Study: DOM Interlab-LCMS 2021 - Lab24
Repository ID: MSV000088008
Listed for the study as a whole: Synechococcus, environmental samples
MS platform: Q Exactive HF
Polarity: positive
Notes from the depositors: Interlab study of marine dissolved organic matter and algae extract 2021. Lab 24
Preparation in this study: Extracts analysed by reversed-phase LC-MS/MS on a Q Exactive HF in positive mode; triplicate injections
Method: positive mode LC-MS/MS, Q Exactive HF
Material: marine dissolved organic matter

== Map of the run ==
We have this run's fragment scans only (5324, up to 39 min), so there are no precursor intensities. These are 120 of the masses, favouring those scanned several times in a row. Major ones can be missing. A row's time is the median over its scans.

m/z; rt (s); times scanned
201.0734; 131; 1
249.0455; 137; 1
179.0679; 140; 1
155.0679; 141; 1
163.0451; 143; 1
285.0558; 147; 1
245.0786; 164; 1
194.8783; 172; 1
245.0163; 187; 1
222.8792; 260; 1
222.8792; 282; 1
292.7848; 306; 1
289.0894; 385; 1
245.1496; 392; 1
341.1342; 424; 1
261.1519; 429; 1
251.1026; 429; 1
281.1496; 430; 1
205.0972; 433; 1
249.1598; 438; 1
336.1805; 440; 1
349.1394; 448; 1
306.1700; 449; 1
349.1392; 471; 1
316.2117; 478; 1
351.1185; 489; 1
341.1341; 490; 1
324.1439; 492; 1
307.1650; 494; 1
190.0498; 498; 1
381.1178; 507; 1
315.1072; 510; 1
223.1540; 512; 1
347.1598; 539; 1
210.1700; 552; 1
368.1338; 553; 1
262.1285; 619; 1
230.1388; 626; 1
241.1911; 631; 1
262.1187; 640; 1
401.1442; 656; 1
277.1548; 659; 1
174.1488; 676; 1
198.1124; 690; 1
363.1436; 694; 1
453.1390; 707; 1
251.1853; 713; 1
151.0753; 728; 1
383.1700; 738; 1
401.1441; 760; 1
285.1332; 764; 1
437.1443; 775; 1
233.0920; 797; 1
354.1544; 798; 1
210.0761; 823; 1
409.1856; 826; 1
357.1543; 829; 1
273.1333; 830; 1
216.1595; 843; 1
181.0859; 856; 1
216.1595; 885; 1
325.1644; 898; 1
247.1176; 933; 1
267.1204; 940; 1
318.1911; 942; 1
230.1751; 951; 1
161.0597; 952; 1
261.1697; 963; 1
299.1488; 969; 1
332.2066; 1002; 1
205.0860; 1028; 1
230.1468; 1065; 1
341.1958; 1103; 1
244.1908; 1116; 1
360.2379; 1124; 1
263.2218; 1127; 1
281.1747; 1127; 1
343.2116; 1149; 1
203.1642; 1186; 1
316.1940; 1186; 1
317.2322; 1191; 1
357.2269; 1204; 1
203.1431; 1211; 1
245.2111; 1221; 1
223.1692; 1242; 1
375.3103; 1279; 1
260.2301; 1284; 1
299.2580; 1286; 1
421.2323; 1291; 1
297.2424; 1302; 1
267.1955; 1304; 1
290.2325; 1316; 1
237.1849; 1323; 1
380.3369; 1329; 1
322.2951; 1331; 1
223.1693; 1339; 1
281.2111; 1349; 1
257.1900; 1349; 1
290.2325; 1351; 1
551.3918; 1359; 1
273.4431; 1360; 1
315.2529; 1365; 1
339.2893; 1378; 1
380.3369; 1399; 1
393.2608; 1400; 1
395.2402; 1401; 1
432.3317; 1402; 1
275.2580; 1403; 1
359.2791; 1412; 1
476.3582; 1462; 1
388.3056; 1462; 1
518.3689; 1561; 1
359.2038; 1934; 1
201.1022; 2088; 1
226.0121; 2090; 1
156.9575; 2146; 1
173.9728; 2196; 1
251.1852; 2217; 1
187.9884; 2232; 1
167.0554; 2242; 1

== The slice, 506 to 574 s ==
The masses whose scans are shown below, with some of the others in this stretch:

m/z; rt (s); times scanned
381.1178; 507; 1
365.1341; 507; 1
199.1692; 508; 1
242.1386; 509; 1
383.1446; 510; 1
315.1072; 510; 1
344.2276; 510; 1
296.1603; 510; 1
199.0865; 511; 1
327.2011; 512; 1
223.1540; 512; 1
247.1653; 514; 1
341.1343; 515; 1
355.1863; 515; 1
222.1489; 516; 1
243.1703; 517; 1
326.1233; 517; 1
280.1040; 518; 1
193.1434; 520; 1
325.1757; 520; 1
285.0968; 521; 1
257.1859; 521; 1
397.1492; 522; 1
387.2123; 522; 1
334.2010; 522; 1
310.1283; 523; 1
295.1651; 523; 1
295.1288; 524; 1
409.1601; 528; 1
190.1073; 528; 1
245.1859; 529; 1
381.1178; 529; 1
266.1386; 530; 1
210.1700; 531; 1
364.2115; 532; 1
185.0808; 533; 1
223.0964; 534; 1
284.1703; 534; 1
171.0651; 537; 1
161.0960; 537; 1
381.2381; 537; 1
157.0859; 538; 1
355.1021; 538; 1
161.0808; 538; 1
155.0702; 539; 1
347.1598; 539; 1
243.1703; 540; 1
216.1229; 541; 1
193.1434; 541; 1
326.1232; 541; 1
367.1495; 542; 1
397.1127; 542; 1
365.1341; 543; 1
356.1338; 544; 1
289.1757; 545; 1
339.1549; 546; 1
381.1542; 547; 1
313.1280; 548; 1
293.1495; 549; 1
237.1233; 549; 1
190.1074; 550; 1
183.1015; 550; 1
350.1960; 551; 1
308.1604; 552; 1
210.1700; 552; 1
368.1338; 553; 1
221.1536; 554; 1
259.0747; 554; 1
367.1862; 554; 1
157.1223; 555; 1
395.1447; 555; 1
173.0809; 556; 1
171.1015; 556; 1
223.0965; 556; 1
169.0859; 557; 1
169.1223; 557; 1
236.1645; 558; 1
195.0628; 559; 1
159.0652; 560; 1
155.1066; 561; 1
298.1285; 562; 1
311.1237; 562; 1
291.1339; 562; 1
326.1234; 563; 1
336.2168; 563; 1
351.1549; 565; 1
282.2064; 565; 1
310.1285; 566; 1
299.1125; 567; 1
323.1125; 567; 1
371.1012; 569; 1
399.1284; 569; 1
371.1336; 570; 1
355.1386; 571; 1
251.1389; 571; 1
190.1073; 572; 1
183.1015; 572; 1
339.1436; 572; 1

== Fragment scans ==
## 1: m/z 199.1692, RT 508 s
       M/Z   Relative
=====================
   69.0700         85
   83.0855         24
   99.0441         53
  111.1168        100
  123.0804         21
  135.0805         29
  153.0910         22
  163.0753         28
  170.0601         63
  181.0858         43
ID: The ion is C12H23O2+.
Peak formulas, by exact mass:
- 111.1168 = C8H15+ (C4H8O2 lost)
- 99.0441 = C5H7O2+
- 83.0855 = C6H11+
- 69.0700 = C5H9+
Ranked candidates for C12H22O2 [M+H]+:
- 5-Dodecanolide, CCCCCCCC1CCCC(=O)O1 (0.08)
- 5,5-dibutyloxolan-2-one, CCCCC1(CCCC)CCC(=O)O1 (0.06)
- something else (0.86)

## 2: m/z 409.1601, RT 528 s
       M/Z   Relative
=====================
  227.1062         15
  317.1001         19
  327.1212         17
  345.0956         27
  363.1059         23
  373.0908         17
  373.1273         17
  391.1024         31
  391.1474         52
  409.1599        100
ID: Likely metal adduct ion.

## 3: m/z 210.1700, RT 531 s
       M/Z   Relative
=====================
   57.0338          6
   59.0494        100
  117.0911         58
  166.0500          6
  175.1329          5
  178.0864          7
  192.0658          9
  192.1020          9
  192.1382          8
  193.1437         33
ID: Likely formula C9H20O4 ([M+NH4]+, ion C9H24NO4+). Likely class: Organooxygen compounds. A better scan would help confirm this.
Peak formulas, by exact mass:
- 193.1437 = C9H21O4+ (NH3 lost)
- 175.1329 = C9H19O3+ (H2O + NH3 lost)
- 117.0911 = C6H13O2+
- 59.0494 = C3H7O+
- 57.0338 = C3H5O+

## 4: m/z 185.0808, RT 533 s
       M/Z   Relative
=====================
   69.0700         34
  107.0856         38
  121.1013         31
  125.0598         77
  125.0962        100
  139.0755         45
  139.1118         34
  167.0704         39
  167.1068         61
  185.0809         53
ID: Likely formula C9H12O4 ([M+H]+, ion C9H13O4+).
Peak formulas, by exact mass:
- 185.0809 = C9H13O4+ precursor
- 167.0704 = C9H11O3+ (H2O lost)
- 139.0755 = C8H11O2+ (CH2O2 lost)
- 125.0598 = C7H9O2+ (C2H4O2 lost)
- 107.0856 = C8H11+ (CH2O4 lost)
- 69.0700 = C5H9+

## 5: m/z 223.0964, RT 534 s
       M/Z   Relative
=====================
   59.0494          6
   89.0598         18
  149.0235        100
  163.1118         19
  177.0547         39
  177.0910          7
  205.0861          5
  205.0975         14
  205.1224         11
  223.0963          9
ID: [M+H]+ of C12H14O4; a weak lead is Diethyl phthalate, CCOC(=O)c1ccccc1C(=O)OCC or something close to it.
Peak formulas, by exact mass:
- 223.0963 = C12H15O4+ precursor
- 205.0861 = C12H13O3+ (H2O lost)
- 177.0910 = C11H13O2+ (CH2O2 lost)
- 177.0547 = C10H9O3+ (C2H6O lost)
- 149.0235 = C8H5O3+ (C4H10O lost)
- 89.0598 = C4H9O2+
- 59.0494 = C3H7O+
Ranked candidates for C12H14O4 [M+H]+:
- Diethyl phthalate, CCOC(=O)c1ccccc1C(=O)OCC (0.22)
- something else (0.78)

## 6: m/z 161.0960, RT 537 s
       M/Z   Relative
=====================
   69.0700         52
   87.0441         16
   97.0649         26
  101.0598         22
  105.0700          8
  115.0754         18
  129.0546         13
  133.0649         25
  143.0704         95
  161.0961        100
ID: The ion is C11H13O+.

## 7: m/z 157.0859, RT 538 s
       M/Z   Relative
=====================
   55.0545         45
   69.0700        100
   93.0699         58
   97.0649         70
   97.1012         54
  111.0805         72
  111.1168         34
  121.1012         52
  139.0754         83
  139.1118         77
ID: Likely formula C8H12O3 ([M+H]+, ion C8H13O3+).
Peak formulas, by exact mass:
- 139.0754 = C8H11O2+ (H2O lost)
- 111.0805 = C7H11O+ (CH2O2 lost)
- 97.0649 = C6H9O+ (C2H4O2 lost)
- 93.0699 = C7H9+ (CH2O2 + H2O lost)
- 69.0700 = C5H9+ (C3H4O3 lost)
- 55.0545 = C4H7+

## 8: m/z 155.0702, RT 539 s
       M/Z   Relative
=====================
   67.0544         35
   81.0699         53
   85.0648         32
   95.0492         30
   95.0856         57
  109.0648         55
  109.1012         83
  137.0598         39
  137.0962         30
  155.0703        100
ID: Likely formula C8H10O3 ([M+H]+, ion C8H11O3+).
Peak formulas, by exact mass:
- 155.0703 = C8H11O3+ precursor
- 137.0598 = C8H9O2+ (H2O lost)
- 109.0648 = C7H9O+ (CH2O2 lost)
- 95.0492 = C6H7O+ (C2H4O2 lost)
- 85.0648 = C5H9O+ (C3H2O2 lost)
- 81.0699 = C6H9+ (C2H2O3 lost)
- 67.0544 = C5H7+ (C3H4O3 lost)

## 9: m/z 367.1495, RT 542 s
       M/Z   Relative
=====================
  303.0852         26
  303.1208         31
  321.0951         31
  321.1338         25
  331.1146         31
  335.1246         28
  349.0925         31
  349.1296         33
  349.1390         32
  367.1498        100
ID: The ion is C17H23N2O7+. This ion alone may not settle the call.
Peak formulas, by exact mass:
- 367.1498 = C17H23N2O7+ precursor
- 349.1390 = C17H21N2O6+ (H2O lost)
- 335.1246 = C16H19N2O6+ (CH4O lost)

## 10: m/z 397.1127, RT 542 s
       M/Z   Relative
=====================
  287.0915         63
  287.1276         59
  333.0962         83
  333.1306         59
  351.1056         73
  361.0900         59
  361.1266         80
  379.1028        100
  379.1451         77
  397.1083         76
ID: Likely formula C18H20O10 ([M+H]+, ion C18H21O10+).
Peak formulas, by exact mass:
- 379.1028 = C18H19O9+ (H2O lost)
- 333.0962 = C17H17O7+ (CH2O2 + H2O lost)
- 287.0915 = C16H15O5+

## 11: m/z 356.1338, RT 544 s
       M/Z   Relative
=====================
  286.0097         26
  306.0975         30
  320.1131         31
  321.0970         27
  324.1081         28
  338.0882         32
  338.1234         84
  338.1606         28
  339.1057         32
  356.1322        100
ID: Ion formula probably C16H22NO8+.
Peak formulas, by exact mass:
- 356.1322 = C16H22NO8+ precursor
- 338.1234 = C16H20NO7+ (H2O lost)
- 324.1081 = C15H18NO7+ (CH4O lost)
- 321.0970 = C16H17O7+ (H2O + NH3 lost)
- 320.1131 = C16H18NO6+ (2 H2O lost)
- 306.0975 = C15H16NO6+

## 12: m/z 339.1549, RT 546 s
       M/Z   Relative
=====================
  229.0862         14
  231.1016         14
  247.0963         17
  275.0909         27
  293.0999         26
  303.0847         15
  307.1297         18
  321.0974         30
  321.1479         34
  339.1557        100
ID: Ion formula probably C16H23N2O6+. This ion alone may not settle the call.
Peak formulas, by exact mass:
- 339.1557 = C16H23N2O6+ precursor
- 307.1297 = C15H19N2O5+ (CH4O lost)
- 275.0909 = C15H15O5+
- 247.0963 = C14H15O4+ (C2H8N2O2 lost)
- 231.1016 = C14H15O3+
- 229.0862 = C14H13O3+

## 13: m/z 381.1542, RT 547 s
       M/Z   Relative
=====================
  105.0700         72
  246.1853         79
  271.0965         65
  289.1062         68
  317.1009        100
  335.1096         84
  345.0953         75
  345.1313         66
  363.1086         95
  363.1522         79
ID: Likely formula C19H24O8 ([M+H]+, ion C19H25O8+).
Peak formulas, by exact mass:
- 271.0965 = C16H15O4+
- 105.0700 = C8H9+

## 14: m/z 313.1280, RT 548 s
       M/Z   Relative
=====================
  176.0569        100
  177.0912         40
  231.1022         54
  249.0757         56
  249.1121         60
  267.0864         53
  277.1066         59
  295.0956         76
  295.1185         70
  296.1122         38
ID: Likely formula C15H20O7 ([M+H]+, ion C15H21O7+).
Peak formulas, by exact mass:
- 295.1185 = C15H19O6+ (H2O lost)
- 277.1066 = C15H17O5+ (2 H2O lost)
- 267.0864 = C13H15O6+ (C2H6O lost)
- 249.1121 = C14H17O4+ (CH2O2 + H2O lost)
- 249.0757 = C13H13O5+
- 231.1022 = C14H15O3+
- 177.0912 = C11H13O2+

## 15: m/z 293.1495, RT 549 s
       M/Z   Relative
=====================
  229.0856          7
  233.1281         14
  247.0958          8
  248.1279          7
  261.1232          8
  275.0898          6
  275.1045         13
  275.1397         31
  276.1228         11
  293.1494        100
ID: Likely formula C15H20N2O4 ([M+H]+, ion C15H21N2O4+).
Peak formulas, by exact mass:
- 293.1494 = C15H21N2O4+ precursor
- 276.1228 = C15H18NO4+ (NH3 lost)
- 275.1397 = C15H19N2O3+ (H2O lost)
- 261.1232 = C14H17N2O3+ (CH4O lost)
- 248.1279 = C14H18NO3+ (CH3NO lost)
- 247.0958 = C14H15O4+ (CH6N2 lost)
- 233.1281 = C13H17N2O2+ (C2H4O2 lost)
- 229.0856 = C14H13O3+
Ranked candidates for C15H20N2O4 [M+H]+:
- Bripiodionen, CC(C)C1OC(=C2C(=O)C(CC(N)=O)N=C2O)C=CC1C (0.41)
- Epiderstatin, CC1CC(C)C(O)=NC1=CC(=O)CC1CC(=O)N=C(O)C1 (0.18)
- CC12C(=O)N3CCCN4C(=O)C1(C)C1(C)C4(O)OC3C21C (0.04)
- CC1(C)CC(=O)C(C(=N)CC2CC(=O)NC(=O)C2)=C(O)C1 (0.04)
- something else (0.33)

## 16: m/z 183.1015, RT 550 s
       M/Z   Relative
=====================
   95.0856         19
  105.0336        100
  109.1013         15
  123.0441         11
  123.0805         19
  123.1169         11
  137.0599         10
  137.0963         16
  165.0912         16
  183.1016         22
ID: Likely formula C10H14O3 ([M+H]+, ion C10H15O3+).
Peak formulas, by exact mass:
- 183.1016 = C10H15O3+ precursor
- 165.0912 = C10H13O2+ (H2O lost)
- 137.0963 = C9H13O+ (CH2O2 lost)
- 137.0599 = C8H9O2+ (C2H6O lost)
- 123.0805 = C8H11O+ (C2H4O2 lost)
- 123.0441 = C7H7O2+ (C3H8O lost)
- 109.1013 = C8H13+ (C2H2O3 lost)
- 105.0336 = C7H5O+
- 95.0856 = C7H11+ (C3H4O3 lost)

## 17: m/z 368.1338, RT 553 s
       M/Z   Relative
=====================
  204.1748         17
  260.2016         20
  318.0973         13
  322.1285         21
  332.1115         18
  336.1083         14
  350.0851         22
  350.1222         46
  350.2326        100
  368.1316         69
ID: Ion formula probably C17H22NO8+.

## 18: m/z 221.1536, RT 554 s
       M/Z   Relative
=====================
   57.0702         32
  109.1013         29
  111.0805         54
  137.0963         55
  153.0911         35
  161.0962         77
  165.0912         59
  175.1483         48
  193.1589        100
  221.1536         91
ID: The ion is C14H21O2+.
Peak formulas, by exact mass:
- 221.1536 = C14H21O2+ precursor
- 193.1589 = C13H21O+ (CO lost)
- 175.1483 = C13H19+ (CH2O2 lost)
- 165.0912 = C10H13O2+ (C4H8 lost)
- 161.0962 = C11H13O+ (C3H8O lost)
- 153.0911 = C9H13O2+ (C5H8 lost)
- 137.0963 = C9H13O+ (C5H8O lost)
- 111.0805 = C7H11O+
- 109.1013 = C8H13+
- 57.0702 = C4H9+

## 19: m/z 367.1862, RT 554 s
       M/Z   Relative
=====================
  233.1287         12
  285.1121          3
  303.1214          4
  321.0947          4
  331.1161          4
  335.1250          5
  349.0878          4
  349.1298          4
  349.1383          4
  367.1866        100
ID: Ion formula probably C18H27N2O6+. This ion alone may not settle the call.
Peak formulas, by exact mass:
- 367.1866 = C18H27N2O6+ precursor
- 285.1121 = C17H17O4+
- 233.1287 = C13H17N2O2+

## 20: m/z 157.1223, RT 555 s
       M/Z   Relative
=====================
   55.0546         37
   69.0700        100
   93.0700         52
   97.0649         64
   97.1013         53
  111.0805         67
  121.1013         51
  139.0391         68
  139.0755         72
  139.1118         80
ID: Likely formula C9H16O2 ([M+H]+, ion C9H17O2+). Likely class: Lactones.
Peak formulas, by exact mass:
- 139.1118 = C9H15O+ (H2O lost)
- 121.1013 = C9H13+ (2 H2O lost)
- 111.0805 = C7H11O+ (C2H6O lost)
- 97.1013 = C7H13+ (C2H4O2 lost)
- 97.0649 = C6H9O+ (C3H8O lost)
- 93.0700 = C7H9+
- 69.0700 = C5H9+ (C4H8O2 lost)
- 55.0546 = C4H7+
Ranked candidates for C9H16O2 [M+H]+:
- Hept-trans-2-en-1-yl acetate, CCCCC=CCOC(C)=O (0.03)
- hex-2-en-1-yl propanoate, CCCC=CCOC(=O)CC (0.03)
- Delta-nonalactone, CCCCC1CCCC(=O)O1 (0.03)
- Allyl hexanoate, C=CCOC(=O)CCCCC (0.03)
- something else (0.88)

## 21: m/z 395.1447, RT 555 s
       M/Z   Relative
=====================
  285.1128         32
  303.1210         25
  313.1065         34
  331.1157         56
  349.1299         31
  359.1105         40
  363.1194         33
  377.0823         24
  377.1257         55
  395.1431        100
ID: Likely metal adduct ion.

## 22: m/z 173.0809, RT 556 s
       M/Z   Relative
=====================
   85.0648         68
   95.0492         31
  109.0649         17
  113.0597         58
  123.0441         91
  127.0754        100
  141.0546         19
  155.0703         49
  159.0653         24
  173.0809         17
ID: The ion is C8H13O4+.
Peak formulas, by exact mass:
- 173.0809 = C8H13O4+ precursor
- 159.0653 = C7H11O4+ (CH2 lost)
- 155.0703 = C8H11O3+ (H2O lost)
- 141.0546 = C7H9O3+ (CH4O lost)
- 127.0754 = C7H11O2+ (CH2O2 lost)
- 123.0441 = C7H7O2+
- 113.0597 = C6H9O2+ (C2H4O2 lost)
- 109.0649 = C7H9O+ (CH2O2 + H2O lost)
- 95.0492 = C6H7O+ (C2H6O3 lost)
- 85.0648 = C5H9O+ (C3H4O3 lost)

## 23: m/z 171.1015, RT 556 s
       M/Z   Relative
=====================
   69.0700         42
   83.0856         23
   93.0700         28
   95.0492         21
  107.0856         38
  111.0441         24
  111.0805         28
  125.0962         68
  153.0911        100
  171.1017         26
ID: Likely formula C9H14O3 ([M+H]+, ion C9H15O3+).
Peak formulas, by exact mass:
- 171.1017 = C9H15O3+ precursor
- 153.0911 = C9H13O2+ (H2O lost)
- 125.0962 = C8H13O+ (CH2O2 lost)
- 111.0805 = C7H11O+ (C2H4O2 lost)
- 111.0441 = C6H7O2+ (C3H8O lost)
- 107.0856 = C8H11+ (CH2O2 + H2O lost)
- 95.0492 = C6H7O+ (C3H8O2 lost)
- 93.0700 = C7H9+ (C2H6O3 lost)
- 83.0856 = C6H11+ (C3H4O3 lost)
- 69.0700 = C5H9+
Ranked candidates for C9H14O3 [M+H]+:
- 4-hydroxybut-2-enyl 2-methylbut-2-enoate, CC=C(C)C(=O)OCC=CCO (0.10)
- Myrotheciumone A, CC1C2CC(=O)OC2CC1(C)O (0.05)
- something else (0.85)

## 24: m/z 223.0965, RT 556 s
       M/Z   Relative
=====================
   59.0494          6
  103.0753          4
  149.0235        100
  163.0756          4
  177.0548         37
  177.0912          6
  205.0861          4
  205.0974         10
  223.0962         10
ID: Likely formula C12H14O4 ([M+H]+, ion C12H15O4+).
Peak formulas, by exact mass:
- 223.0962 = C12H15O4+ precursor
- 205.0861 = C12H13O3+ (H2O lost)
- 177.0912 = C11H13O2+ (CH2O2 lost)
- 177.0548 = C10H9O3+ (C2H6O lost)
- 163.0756 = C10H11O2+ (C2H4O2 lost)
- 149.0235 = C8H5O3+ (C4H10O lost)
- 103.0753 = C5H11O2+
- 59.0494 = C3H7O+
Ranked candidates for C12H14O4 [M+H]+:
- Diethyl phthalate, CCOC(=O)c1ccccc1C(=O)OCC (0.18)
- something else (0.82)

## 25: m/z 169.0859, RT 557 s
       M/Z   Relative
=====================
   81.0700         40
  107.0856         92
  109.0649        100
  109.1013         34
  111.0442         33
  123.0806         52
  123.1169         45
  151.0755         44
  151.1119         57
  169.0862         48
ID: The ion is C9H13O3+.
Peak formulas, by exact mass:
- 169.0862 = C9H13O3+ precursor
- 151.0755 = C9H11O2+ (H2O lost)
- 123.0806 = C8H11O+ (CH2O2 lost)
- 111.0442 = C6H7O2+ (C3H6O lost)
- 109.0649 = C7H9O+ (C2H4O2 lost)
- 107.0856 = C8H11+ (CH2O3 lost)
- 81.0700 = C6H9+ (C3H4O3 lost)

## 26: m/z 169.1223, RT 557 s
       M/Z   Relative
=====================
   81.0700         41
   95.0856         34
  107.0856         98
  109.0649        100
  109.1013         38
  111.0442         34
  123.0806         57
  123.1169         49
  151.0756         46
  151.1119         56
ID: The ion is C10H17O2+.
Peak formulas, by exact mass:
- 151.1119 = C10H15O+ (H2O lost)
- 123.1169 = C9H15+ (CH2O2 lost)
- 123.0806 = C8H11O+ (C2H6O lost)
- 111.0442 = C6H7O2+ (C4H10 lost)
- 109.1013 = C8H13+ (C2H4O2 lost)
- 109.0649 = C7H9O+ (C3H8O lost)
- 107.0856 = C8H11+ (C2H6O2 lost)
- 95.0856 = C7H11+ (C3H6O2 lost)
- 81.0700 = C6H9+ (C4H8O2 lost)

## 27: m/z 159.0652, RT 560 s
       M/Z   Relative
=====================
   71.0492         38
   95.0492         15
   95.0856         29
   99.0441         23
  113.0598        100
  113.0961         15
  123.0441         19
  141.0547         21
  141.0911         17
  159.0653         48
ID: The ion is C7H11O4+.
Peak formulas, by exact mass:
- 159.0653 = C7H11O4+ precursor
- 141.0547 = C7H9O3+ (H2O lost)
- 123.0441 = C7H7O2+ (2 H2O lost)
- 113.0598 = C6H9O2+ (CH2O2 lost)
- 99.0441 = C5H7O2+ (C2H4O2 lost)
- 95.0492 = C6H7O+ (CH2O2 + H2O lost)
- 71.0492 = C4H7O+ (C3H4O3 lost)

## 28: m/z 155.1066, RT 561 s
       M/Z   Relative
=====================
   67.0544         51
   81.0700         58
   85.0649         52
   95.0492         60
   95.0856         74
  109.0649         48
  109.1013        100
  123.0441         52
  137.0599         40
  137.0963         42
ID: Likely formula C9H14O2 ([M+H]+, ion C9H15O2+).
Peak formulas, by exact mass:
- 137.0963 = C9H13O+ (H2O lost)
- 109.1013 = C8H13+ (CH2O2 lost)
- 109.0649 = C7H9O+ (C2H6O lost)
- 95.0856 = C7H11+ (C2H4O2 lost)
- 95.0492 = C6H7O+ (C3H8O lost)
- 85.0649 = C5H9O+ (C4H6O lost)
- 81.0700 = C6H9+ (C3H6O2 lost)
- 67.0544 = C5H7+ (C4H8O2 lost)

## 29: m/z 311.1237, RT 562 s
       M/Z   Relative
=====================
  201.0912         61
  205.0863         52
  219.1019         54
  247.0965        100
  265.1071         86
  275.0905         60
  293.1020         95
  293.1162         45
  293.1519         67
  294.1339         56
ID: No confident formula. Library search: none.

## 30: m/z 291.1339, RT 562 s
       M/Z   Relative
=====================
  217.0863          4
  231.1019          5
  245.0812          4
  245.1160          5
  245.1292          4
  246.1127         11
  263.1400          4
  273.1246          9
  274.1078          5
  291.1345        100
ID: The ion is C15H19N2O4+.
Peak formulas, by exact mass:
- 291.1345 = C15H19N2O4+ precursor
- 274.1078 = C15H16NO4+ (NH3 lost)
- 263.1400 = C14H19N2O3+ (CO lost)
- 246.1127 = C14H16NO3+ (CH3NO lost)
- 245.1292 = C14H17N2O2+ (CH2O2 lost)
- 245.0812 = C14H13O4+ (CH6N2 lost)
- 231.1019 = C14H15O3+ (CH4N2O lost)
- 217.0863 = C13H13O3+ (C2H6N2O lost)

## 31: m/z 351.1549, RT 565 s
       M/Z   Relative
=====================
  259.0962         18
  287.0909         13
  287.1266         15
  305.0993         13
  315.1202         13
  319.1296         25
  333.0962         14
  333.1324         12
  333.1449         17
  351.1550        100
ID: Ion formula probably C17H23N2O6+.
Peak formulas, by exact mass:
- 351.1550 = C17H23N2O6+ precursor
- 333.1449 = C17H21N2O5+ (H2O lost)
- 319.1296 = C16H19N2O5+ (CH4O lost)
- 287.0909 = C16H15O5+
- 259.0962 = C15H15O4+ (C2H8N2O2 lost)

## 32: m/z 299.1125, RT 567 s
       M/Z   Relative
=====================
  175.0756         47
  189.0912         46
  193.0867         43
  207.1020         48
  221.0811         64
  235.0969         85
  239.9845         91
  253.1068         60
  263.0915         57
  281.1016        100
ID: Likely formula C14H18O7 ([M+H]+, ion C14H19O7+).
Peak formulas, by exact mass:
- 281.1016 = C14H17O6+ (H2O lost)
- 263.0915 = C14H15O5+ (2 H2O lost)
- 253.1068 = C13H17O5+ (CH2O2 lost)
- 235.0969 = C13H15O4+ (CH2O2 + H2O lost)
- 221.0811 = C12H13O4+ (C2H6O3 lost)
- 207.1020 = C12H15O3+ (C2H4O4 lost)
- 193.0867 = C11H13O3+
- 189.0912 = C12H13O2+
- 175.0756 = C11H11O2+

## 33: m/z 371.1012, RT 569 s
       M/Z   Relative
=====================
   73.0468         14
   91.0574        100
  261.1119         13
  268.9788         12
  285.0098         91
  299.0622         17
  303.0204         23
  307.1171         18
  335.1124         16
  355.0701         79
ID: Likely siloxane background ion.

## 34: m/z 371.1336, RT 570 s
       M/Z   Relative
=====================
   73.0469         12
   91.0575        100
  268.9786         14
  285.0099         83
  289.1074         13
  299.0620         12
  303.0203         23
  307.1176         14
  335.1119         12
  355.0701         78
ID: Likely siloxane background ion.

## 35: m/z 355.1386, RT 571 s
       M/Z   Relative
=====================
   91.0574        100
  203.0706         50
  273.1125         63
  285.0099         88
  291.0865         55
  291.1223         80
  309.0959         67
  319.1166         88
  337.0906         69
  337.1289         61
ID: Likely formula C17H22O8 ([M+H]+, ion C17H23O8+).
Peak formulas, by exact mass:
- 337.1289 = C17H21O7+ (H2O lost)
- 291.1223 = C16H19O5+ (CH2O2 + H2O lost)
- 291.0865 = C15H15O6+
- 273.1125 = C16H17O4+
- 203.0706 = C12H11O3+

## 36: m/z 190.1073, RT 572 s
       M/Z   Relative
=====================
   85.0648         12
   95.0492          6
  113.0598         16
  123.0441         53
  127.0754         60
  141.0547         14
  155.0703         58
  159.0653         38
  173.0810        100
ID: The ion is C8H16NO4+.
Peak formulas, by exact mass:
- 173.0810 = C8H13O4+ (NH3 lost)
- 159.0653 = C7H11O4+ (CH5N lost)
- 155.0703 = C8H11O3+ (H2O + NH3 lost)
- 141.0547 = C7H9O3+
- 127.0754 = C7H11O2+ (CH5NO2 lost)
- 123.0441 = C7H7O2+
- 113.0598 = C6H9O2+ (C2H7NO2 lost)
- 95.0492 = C6H7O+
- 85.0648 = C5H9O+

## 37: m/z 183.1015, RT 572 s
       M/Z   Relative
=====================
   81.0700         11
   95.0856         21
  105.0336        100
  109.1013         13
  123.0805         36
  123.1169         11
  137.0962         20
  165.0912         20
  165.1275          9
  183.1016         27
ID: Likely formula C10H14O3 ([M+H]+, ion C10H15O3+).
Peak formulas, by exact mass:
- 183.1016 = C10H15O3+ precursor
- 165.0912 = C10H13O2+ (H2O lost)
- 137.0962 = C9H13O+ (CH2O2 lost)
- 123.0805 = C8H11O+ (C2H4O2 lost)
- 109.1013 = C8H13+ (C2H2O3 lost)
- 105.0336 = C7H5O+
- 95.0856 = C7H11+ (C3H4O3 lost)
- 81.0700 = C6H9+

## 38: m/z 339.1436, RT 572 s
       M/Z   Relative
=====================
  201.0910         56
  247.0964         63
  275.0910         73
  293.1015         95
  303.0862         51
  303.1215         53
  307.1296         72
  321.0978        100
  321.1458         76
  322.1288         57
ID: Likely formula C17H22O7 ([M+H]+, ion C17H23O7+).
Peak formulas, by exact mass:
- 293.1015 = C15H17O6+ (C2H6O lost)
- 275.0910 = C15H15O5+
- 247.0964 = C14H15O4+ (C3H8O3 lost)
- 201.0910 = C13H13O2+

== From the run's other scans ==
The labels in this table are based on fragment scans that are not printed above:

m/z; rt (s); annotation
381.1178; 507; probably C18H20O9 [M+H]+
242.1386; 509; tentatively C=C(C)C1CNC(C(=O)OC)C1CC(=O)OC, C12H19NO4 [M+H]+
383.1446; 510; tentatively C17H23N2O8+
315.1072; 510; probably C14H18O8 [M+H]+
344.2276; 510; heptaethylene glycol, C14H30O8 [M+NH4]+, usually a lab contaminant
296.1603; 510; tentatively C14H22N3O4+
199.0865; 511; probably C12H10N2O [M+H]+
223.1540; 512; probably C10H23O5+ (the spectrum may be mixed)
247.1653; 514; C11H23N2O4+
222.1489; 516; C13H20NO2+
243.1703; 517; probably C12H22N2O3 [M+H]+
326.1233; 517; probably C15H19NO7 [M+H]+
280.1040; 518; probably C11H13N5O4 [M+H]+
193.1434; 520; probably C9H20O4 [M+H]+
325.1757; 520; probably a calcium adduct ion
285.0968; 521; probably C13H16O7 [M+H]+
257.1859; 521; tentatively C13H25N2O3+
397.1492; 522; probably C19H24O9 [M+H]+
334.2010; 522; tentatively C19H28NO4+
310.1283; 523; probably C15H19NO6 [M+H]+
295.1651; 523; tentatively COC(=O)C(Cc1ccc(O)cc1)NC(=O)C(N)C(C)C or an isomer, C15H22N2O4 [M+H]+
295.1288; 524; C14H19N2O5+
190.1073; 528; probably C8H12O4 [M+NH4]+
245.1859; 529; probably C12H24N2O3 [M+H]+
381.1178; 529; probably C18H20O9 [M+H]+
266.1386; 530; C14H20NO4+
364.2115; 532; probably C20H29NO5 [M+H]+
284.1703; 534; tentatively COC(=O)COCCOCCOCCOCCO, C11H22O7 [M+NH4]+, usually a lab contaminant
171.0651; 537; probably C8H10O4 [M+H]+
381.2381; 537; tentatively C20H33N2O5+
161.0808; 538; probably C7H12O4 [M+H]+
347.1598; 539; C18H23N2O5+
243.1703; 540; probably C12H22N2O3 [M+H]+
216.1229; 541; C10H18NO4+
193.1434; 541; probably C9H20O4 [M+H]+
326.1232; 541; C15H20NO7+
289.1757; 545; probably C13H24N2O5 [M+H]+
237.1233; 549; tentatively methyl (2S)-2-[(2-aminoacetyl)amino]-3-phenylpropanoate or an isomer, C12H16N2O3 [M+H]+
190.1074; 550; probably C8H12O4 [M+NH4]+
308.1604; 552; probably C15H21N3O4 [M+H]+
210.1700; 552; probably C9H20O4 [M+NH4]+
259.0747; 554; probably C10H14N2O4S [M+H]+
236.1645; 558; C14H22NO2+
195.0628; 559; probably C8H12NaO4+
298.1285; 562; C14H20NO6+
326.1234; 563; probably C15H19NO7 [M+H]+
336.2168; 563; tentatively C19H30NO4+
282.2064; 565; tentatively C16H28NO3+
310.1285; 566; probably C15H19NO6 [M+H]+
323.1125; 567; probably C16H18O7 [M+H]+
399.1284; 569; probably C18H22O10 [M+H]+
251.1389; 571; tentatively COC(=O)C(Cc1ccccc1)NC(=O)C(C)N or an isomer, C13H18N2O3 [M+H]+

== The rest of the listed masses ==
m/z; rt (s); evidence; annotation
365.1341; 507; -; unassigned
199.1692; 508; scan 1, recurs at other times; C12H23O2+ (perhaps background, or a peak's tail)
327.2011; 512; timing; probably [M+H]+ of the molecule that gives 344.2276 (heptaethylene glycol), usually a lab contaminant
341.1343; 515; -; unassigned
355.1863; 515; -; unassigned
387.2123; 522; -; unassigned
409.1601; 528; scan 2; probably a metal adduct ion
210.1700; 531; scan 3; probably C9H20O4 [M+NH4]+
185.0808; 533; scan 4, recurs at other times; probably C9H12O4 [M+H]+ (perhaps background, or a peak's tail)
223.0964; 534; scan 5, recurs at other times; tentatively Diethyl phthalate or an isomer, C12H14O4 [M+H]+, usually a lab contaminant (perhaps background, or a peak's tail)
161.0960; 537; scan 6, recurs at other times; probably C11H13O+ (perhaps background, or a peak's tail)
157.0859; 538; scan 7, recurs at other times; probably C8H12O3 [M+H]+ (perhaps background, or a peak's tail)
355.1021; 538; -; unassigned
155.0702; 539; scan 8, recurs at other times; probably C8H10O3 [M+H]+ (perhaps background, or a peak's tail)
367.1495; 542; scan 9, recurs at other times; probably C17H23N2O7+ (perhaps background, or a peak's tail)
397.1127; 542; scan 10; probably C18H20O10 [M+H]+
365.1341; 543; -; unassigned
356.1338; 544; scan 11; tentatively C16H22NO8+
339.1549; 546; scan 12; tentatively C16H23N2O6+
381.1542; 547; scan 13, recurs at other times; probably C19H24O8 [M+H]+ (perhaps background, or a peak's tail)
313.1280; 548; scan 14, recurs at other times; probably C15H20O7 [M+H]+ (perhaps background, or a peak's tail)
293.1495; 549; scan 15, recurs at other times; probably C15H20N2O4 [M+H]+ (perhaps background, or a peak's tail)
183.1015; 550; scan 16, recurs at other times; probably C10H14O3 [M+H]+ (perhaps background, or a peak's tail)
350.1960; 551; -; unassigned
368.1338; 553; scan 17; tentatively C17H22NO8+
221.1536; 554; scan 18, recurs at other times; C14H21O2+ (perhaps background, or a peak's tail)
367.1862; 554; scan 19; tentatively C18H27N2O6+
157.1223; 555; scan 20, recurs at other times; probably C9H16O2 [M+H]+ (perhaps background, or a peak's tail)
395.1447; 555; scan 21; probably a metal adduct ion
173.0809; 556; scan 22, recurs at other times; C8H13O4+ (perhaps background, or a peak's tail)
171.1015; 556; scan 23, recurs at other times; probably C9H14O3 [M+H]+ (perhaps background, or a peak's tail)
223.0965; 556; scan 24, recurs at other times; probably C12H14O4 [M+H]+ (perhaps background, or a peak's tail)
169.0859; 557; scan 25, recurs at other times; C9H13O3+ (perhaps background, or a peak's tail)
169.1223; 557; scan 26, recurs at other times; C10H17O2+ (perhaps background, or a peak's tail)
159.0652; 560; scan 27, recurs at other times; C7H11O4+ (perhaps background, or a peak's tail)
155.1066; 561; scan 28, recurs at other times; probably C9H14O2 [M+H]+ (perhaps background, or a peak's tail)
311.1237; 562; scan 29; unassigned
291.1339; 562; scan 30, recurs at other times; C15H19N2O4+ (perhaps background, or a peak's tail)
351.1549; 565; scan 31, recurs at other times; tentatively C17H23N2O6+ (perhaps background, or a peak's tail)
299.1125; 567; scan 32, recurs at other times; probably C14H18O7 [M+H]+ (perhaps background, or a peak's tail)
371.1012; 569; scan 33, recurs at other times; probably a siloxane background ion (perhaps background, or a peak's tail)
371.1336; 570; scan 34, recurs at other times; probably a siloxane background ion (perhaps background, or a peak's tail)
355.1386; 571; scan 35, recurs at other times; probably C17H22O8 [M+H]+ (perhaps background, or a peak's tail)
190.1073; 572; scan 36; C8H16NO4+
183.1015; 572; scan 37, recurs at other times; probably C10H14O3 [M+H]+ (perhaps background, or a peak's tail)
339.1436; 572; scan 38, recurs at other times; probably C17H22O7 [M+H]+ (perhaps background, or a peak's tail)

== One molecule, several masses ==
- At 510 s, 2 masses probably come from one molecule, heptaethylene glycol (C14H30O8), usually a lab contaminant: 344.2276 [M+NH4]+ and 327.2011 [M+H]+.